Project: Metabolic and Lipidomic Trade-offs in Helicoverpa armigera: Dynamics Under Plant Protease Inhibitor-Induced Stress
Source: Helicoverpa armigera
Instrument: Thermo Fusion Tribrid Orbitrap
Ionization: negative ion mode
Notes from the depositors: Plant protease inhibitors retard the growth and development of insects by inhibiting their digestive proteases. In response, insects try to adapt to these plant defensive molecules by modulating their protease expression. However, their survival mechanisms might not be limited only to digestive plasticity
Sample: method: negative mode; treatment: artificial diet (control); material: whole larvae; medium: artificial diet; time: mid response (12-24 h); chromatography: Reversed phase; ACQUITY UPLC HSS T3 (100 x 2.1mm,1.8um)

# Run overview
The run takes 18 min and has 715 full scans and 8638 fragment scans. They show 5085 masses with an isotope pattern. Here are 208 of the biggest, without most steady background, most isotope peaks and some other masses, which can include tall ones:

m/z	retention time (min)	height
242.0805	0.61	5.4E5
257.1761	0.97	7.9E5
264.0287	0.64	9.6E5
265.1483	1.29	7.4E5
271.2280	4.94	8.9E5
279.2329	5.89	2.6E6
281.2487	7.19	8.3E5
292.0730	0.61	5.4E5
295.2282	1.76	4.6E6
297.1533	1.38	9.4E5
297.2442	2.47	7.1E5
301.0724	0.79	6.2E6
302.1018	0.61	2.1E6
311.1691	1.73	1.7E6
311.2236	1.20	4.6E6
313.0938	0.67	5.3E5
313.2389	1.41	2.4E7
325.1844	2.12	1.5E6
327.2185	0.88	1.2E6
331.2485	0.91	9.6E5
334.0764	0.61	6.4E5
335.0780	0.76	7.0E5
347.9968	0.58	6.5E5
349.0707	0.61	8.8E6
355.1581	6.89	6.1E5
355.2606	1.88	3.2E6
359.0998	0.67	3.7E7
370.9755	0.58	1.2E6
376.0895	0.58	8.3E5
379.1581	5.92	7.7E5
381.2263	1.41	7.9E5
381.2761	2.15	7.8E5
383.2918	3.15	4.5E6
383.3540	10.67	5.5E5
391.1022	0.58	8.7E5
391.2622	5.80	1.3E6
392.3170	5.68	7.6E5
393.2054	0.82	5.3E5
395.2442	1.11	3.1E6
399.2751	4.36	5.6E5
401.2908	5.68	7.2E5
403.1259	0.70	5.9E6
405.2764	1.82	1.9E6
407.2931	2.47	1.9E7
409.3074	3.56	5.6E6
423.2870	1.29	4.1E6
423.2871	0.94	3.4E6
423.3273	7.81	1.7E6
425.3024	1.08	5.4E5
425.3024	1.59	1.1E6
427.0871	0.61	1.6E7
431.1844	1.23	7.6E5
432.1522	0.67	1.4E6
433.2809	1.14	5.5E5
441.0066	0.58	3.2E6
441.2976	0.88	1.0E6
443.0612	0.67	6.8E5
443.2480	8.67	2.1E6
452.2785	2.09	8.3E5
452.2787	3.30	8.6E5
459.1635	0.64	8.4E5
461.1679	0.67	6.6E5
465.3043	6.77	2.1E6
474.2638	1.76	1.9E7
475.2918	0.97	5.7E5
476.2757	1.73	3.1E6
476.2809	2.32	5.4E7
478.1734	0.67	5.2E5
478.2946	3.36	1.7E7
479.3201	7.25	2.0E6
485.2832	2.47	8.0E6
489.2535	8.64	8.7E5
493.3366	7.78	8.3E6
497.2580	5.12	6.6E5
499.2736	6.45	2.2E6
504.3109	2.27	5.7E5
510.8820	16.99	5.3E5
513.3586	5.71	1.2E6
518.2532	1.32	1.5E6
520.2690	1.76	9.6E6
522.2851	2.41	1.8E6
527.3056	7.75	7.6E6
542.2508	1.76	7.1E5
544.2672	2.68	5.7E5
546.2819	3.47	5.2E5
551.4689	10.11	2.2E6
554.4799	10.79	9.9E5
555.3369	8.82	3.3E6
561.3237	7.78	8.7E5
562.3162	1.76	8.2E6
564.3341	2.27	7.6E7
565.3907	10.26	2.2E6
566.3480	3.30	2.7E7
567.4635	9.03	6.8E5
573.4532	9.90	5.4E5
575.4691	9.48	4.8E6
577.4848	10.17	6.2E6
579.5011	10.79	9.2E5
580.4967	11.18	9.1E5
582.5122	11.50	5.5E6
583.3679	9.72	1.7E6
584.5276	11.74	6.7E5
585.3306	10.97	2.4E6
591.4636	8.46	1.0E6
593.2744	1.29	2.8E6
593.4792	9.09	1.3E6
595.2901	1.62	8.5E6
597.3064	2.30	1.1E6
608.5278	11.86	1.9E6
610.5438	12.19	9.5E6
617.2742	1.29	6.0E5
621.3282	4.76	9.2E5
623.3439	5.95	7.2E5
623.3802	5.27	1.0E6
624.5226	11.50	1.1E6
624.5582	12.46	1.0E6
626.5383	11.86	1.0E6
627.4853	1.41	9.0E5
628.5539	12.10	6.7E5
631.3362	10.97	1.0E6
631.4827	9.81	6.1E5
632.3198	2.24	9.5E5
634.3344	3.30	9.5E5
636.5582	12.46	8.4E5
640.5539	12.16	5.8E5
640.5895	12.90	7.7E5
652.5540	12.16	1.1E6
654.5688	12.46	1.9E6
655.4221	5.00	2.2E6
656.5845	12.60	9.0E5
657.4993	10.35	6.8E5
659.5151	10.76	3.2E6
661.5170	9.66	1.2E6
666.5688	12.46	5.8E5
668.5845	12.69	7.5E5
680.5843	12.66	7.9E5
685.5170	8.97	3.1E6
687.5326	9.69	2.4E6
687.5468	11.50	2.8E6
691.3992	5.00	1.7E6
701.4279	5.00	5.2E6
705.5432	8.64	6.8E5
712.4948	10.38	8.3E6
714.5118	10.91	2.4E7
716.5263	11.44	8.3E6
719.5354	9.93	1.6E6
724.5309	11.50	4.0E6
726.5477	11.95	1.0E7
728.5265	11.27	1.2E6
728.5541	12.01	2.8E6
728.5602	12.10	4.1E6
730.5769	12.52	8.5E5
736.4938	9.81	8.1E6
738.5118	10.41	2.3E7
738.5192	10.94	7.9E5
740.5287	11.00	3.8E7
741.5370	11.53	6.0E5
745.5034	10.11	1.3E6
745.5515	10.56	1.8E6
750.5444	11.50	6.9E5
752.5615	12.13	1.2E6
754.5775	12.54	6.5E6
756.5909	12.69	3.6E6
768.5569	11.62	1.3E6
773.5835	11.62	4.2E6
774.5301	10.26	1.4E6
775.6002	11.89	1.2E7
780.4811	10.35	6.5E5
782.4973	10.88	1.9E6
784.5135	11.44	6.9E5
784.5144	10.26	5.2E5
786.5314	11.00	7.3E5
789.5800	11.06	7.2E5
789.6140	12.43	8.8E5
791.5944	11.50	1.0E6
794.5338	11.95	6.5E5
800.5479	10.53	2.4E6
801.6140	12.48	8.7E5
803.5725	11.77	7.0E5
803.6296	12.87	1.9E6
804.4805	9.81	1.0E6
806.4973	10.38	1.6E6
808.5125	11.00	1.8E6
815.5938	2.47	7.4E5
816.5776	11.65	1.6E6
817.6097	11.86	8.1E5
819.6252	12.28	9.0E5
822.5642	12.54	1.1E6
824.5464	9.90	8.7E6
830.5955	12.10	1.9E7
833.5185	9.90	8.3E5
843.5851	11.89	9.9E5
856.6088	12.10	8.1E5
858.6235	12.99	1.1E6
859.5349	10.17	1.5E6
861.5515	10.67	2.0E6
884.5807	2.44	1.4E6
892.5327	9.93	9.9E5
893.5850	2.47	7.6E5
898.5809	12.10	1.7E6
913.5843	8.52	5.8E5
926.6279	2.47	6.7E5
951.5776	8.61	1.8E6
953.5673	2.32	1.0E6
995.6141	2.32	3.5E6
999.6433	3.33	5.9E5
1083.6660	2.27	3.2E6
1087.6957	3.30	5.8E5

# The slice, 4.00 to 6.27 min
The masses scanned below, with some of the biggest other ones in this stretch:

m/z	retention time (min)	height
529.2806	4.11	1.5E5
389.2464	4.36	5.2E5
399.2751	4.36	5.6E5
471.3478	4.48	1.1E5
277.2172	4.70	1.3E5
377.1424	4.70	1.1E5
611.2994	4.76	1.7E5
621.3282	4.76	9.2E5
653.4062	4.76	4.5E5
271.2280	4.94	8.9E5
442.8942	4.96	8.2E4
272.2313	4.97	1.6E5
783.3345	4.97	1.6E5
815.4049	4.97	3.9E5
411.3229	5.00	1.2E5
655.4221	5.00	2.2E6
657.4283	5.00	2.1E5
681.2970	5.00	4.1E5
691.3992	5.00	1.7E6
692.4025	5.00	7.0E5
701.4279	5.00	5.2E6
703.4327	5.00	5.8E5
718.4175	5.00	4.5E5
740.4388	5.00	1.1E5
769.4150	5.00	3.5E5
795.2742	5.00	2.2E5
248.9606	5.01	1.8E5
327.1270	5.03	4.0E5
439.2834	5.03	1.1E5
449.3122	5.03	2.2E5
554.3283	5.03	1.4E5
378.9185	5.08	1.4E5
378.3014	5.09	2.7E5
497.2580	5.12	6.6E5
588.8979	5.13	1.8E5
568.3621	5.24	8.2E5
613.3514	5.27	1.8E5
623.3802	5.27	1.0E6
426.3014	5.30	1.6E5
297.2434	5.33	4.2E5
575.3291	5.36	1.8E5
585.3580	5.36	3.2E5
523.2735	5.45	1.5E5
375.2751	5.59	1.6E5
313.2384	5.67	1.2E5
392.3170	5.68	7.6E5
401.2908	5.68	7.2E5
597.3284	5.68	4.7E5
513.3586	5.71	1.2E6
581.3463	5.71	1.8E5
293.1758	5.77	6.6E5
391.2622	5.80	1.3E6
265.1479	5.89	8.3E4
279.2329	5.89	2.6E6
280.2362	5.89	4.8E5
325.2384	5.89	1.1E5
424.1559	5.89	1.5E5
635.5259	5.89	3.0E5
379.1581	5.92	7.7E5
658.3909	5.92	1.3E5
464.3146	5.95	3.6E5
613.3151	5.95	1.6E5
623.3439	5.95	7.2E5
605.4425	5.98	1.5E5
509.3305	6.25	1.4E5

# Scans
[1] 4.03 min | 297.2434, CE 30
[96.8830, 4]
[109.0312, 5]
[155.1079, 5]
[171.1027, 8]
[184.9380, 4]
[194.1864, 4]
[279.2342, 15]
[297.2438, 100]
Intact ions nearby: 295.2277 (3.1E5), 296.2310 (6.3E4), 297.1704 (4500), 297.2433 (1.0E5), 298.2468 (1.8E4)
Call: The ion is C18H33O3-.

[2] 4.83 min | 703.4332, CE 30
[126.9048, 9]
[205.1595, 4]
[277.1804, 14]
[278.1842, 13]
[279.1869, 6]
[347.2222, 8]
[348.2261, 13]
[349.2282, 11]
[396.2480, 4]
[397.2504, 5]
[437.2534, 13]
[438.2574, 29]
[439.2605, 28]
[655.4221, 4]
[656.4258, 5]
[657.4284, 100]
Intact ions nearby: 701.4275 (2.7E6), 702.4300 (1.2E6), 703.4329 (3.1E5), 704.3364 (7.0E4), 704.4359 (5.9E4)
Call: Mass differences fit CH2O2 to 657.4284. Ion formula probably C40H61O10-. The selected precursor is its M+2 isotope peak.

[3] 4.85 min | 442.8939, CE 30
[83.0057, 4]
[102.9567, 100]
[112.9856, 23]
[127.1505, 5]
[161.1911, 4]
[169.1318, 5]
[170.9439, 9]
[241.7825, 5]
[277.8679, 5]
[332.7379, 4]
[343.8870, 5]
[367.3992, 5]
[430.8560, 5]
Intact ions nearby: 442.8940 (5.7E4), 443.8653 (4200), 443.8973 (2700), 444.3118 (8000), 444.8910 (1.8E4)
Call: Likely inorganic or metal-containing ion.

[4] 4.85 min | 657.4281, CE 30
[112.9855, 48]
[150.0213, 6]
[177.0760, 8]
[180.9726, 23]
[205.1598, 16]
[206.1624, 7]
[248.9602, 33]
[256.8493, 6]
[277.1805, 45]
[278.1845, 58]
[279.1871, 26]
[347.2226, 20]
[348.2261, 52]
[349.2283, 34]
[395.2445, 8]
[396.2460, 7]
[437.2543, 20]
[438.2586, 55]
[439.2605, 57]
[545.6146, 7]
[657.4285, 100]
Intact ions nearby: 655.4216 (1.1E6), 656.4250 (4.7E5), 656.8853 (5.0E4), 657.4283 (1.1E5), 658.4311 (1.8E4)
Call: Ion formula probably C39H59O8-. The selected precursor is its M+2 isotope peak.

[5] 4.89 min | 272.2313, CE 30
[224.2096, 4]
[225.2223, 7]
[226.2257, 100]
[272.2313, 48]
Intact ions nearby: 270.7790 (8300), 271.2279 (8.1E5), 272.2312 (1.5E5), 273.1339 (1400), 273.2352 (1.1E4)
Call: Mass differences fit CH2O2 to 226.2257. The ion is C16H31O3-. The selected precursor is its M+1 isotope peak.

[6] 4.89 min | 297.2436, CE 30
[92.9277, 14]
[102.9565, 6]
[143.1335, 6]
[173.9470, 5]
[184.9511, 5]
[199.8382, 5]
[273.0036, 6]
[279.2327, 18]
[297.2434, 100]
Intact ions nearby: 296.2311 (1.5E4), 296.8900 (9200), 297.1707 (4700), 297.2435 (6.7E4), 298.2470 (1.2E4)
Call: Mass differences fit H2O to 279.2327. The ion is C18H33O3-.

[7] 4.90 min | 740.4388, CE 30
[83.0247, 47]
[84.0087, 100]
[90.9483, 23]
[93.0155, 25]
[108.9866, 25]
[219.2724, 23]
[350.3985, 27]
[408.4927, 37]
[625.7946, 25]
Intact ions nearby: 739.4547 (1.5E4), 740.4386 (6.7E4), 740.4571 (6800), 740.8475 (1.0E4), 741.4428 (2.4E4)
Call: No confident formula. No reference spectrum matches.

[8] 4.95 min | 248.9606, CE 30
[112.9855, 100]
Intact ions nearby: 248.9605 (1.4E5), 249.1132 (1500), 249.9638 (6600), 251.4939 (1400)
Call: Likely inorganic or metal-containing ion.

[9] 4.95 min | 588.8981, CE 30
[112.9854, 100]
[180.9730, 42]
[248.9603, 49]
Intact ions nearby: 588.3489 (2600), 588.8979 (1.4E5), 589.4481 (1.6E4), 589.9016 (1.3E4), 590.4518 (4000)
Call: Likely inorganic or metal-containing ion.

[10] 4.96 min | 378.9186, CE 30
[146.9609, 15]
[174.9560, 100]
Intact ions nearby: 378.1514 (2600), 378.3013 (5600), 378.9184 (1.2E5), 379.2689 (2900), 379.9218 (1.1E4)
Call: Likely inorganic or metal-containing ion.

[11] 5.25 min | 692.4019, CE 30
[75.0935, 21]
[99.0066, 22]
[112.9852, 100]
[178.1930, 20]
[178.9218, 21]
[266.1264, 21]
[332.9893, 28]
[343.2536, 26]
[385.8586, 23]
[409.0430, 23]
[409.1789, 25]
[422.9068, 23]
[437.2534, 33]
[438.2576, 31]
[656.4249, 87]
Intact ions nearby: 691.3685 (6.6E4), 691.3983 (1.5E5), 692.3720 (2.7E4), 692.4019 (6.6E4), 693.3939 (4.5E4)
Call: Mass differences fit HCl to 656.4249. Ion formula probably C39H60ClO8-. The selected precursor is its M+1 isotope peak.

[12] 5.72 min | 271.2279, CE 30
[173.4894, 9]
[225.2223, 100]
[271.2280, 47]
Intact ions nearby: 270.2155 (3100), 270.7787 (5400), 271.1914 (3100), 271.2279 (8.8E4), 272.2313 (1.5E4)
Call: Mass differences fit CH2O2 to 225.2223. The ion is C16H31O3-. Likely class: Fatty Acyls. This scan alone may not settle the call.

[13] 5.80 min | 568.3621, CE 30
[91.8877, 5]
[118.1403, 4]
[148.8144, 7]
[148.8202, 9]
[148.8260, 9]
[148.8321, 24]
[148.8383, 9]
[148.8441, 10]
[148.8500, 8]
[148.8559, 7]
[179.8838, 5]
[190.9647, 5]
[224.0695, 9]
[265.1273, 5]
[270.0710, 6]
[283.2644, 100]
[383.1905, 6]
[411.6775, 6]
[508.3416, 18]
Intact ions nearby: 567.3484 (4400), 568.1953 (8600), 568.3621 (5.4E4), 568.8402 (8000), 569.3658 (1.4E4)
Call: lysophosphatidylcholine; LPC 18:0; C26H54NO7P; [M+HCOO]-.

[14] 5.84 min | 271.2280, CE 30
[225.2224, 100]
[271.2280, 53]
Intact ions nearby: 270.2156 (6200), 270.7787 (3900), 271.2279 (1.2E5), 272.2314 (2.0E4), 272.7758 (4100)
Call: The ion is C16H31O3-. Likely class: Fatty Acyls.

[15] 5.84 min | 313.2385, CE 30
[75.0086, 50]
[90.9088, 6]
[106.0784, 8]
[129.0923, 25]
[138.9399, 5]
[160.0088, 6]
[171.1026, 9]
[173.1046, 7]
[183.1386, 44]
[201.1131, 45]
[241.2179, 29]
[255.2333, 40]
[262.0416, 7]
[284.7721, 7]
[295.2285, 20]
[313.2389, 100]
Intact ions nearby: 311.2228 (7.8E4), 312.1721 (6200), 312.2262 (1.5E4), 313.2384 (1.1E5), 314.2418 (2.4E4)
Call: The ion is C18H33O4-.

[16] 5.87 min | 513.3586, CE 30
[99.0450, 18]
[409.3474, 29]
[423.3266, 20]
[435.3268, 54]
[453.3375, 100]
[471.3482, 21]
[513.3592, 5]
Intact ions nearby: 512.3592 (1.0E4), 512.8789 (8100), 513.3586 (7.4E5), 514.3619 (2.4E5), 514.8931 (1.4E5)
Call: Ion formula probably C32H49O5-.

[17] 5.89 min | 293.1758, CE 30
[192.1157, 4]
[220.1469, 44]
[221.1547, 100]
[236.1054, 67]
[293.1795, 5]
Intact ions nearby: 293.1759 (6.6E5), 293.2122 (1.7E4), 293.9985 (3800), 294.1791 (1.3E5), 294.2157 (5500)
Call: Precursor ion composition C17H25O4-; no structure assigned.

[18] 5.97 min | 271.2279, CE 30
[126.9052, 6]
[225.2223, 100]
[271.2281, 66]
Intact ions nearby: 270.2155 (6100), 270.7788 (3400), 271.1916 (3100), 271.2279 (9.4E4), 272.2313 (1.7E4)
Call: The ion is C16H31O3-.

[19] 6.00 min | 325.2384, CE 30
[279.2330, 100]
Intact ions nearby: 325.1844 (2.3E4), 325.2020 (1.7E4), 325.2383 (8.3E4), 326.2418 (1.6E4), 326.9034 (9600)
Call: The ion is C19H33O4-.

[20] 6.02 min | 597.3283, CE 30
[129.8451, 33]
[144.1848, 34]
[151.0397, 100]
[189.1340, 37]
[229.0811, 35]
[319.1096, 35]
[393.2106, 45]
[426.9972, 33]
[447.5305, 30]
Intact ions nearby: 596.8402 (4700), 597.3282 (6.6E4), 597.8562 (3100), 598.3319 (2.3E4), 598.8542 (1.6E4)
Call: Ion formula probably C31H49O11-. Some main peaks are unassigned, so the spectrum may be mixed.

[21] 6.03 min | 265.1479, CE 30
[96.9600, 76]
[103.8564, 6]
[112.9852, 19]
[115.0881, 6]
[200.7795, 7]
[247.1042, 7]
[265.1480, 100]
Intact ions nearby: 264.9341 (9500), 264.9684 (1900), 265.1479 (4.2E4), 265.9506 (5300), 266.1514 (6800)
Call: [M-H]- of C12H26O4S; a weak lead is Dodecyl sulfate, CCCCCCCCCCCCOS(=O)(=O)O or something close to it.

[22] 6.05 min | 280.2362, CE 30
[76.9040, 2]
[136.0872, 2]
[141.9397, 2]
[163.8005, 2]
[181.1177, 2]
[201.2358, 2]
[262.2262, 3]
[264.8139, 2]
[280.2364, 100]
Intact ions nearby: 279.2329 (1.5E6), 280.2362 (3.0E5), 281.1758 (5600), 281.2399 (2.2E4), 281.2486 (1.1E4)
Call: Mass differences fit H2O to 262.2262. Ion formula probably C18H31O2-. The selected precursor is its M+1 isotope peak.

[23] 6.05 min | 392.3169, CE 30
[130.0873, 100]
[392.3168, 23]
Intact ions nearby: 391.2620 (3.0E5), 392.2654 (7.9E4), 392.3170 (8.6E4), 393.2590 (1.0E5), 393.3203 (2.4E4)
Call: Tentatively the lipid FA 18:2 amide of leucine (C24H43NO3, [M-H]-). The spectrum may be mixed.

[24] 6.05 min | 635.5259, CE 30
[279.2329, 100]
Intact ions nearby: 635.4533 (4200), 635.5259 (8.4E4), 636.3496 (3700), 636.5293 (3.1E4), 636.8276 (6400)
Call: Ion formula probably C39H71O6-.

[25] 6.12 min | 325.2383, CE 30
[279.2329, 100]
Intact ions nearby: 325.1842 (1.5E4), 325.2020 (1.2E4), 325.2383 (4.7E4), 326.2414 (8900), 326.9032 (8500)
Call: The ion is C19H33O4-.

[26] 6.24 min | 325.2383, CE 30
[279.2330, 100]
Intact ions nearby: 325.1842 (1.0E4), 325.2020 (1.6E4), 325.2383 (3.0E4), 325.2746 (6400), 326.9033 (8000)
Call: The ion is C19H33O4-.

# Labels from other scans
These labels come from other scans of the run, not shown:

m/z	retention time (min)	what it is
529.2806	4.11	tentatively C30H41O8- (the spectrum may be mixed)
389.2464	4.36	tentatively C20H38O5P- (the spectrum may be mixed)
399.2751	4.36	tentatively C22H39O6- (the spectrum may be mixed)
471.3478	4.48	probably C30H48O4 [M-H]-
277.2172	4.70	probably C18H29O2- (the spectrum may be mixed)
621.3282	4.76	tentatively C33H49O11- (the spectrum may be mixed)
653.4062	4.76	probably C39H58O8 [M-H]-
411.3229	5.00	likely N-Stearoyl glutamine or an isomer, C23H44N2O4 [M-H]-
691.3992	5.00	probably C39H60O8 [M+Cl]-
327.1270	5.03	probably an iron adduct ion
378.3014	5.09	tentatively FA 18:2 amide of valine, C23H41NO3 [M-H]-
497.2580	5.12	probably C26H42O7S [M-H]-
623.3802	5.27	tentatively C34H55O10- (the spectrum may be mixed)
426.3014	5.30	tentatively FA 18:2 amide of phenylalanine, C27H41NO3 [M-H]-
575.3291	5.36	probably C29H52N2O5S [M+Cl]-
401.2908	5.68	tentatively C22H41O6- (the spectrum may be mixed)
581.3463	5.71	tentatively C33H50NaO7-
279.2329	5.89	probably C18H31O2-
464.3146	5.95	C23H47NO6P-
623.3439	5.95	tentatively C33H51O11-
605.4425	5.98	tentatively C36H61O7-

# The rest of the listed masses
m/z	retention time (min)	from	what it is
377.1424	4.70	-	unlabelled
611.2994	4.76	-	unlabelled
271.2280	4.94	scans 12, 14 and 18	probably C16H31O3-
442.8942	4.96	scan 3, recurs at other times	probably an inorganic or metal-containing ion (perhaps background, or a peak's tail)
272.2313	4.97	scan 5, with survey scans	probably an isotope peak of 271.2280
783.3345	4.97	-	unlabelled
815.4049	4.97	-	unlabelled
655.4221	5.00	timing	probably [M-H]- of the molecule that gives 691.3992 (C39H60O8)
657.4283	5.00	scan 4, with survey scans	probably an isotope peak of 655.4221
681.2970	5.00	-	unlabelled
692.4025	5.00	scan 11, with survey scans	probably an isotope peak of 691.3992
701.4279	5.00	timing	probably [M+HCOO]- of the molecule that gives 691.3992 (C39H60O8)
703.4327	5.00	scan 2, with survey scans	probably an isotope peak of 701.4279
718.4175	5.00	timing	probably [M+NO3]- of the molecule that gives 691.3992 (C39H60O8)
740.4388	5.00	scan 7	unlabelled
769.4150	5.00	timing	probably [M+CF3COO]- of the molecule that gives 691.3992 (C39H60O8)
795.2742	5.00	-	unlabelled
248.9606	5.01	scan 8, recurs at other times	probably an inorganic or metal-containing ion (perhaps background, or a peak's tail)
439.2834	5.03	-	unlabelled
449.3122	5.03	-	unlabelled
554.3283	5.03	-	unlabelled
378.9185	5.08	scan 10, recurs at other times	probably an inorganic or metal-containing ion (perhaps background, or a peak's tail)
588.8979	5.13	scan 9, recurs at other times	probably an inorganic or metal-containing ion (perhaps background, or a peak's tail)
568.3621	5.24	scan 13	LPC 18:0, C26H54NO7P [M+HCOO]-
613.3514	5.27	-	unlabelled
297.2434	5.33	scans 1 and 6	C18H33O3-
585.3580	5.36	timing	probably [M+HCOO]- of the molecule that gives 575.3291 (C29H52N2O5S)
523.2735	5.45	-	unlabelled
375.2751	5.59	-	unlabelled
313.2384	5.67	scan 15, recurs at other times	C18H33O4- (perhaps background, or a peak's tail)
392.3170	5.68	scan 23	tentatively FA 18:2 amide of leucine, C24H43NO3 [M-H]- (the spectrum may be mixed)
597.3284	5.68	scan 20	tentatively C31H49O11- (the spectrum may be mixed)
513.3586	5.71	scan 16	tentatively C32H49O5-
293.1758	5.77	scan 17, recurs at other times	C17H25O4- (perhaps background, or a peak's tail)
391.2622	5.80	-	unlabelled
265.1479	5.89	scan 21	tentatively Dodecyl sulfate or an isomer, C12H26O4S [M-H]-, usually a lab contaminant
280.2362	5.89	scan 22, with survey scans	probably an isotope peak of 279.2329
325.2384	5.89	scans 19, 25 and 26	C19H33O4-
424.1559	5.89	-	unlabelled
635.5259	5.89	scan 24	tentatively C39H71O6-
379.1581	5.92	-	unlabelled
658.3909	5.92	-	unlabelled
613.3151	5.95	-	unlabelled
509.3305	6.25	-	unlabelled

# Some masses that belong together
- At 5.00 min, 5 masses probably come from one molecule, C39H60O8: 691.3992 [M+Cl]-, 655.4221 [M-H]-, 701.4279 [M+HCOO]-, 718.4175 [M+NO3]- and 769.4150 [M+CF3COO]-.
- At 5.36 min, 2 masses probably come from one molecule, C29H52N2O5S: 575.3291 [M+Cl]- and 585.3580 [M+HCOO]-.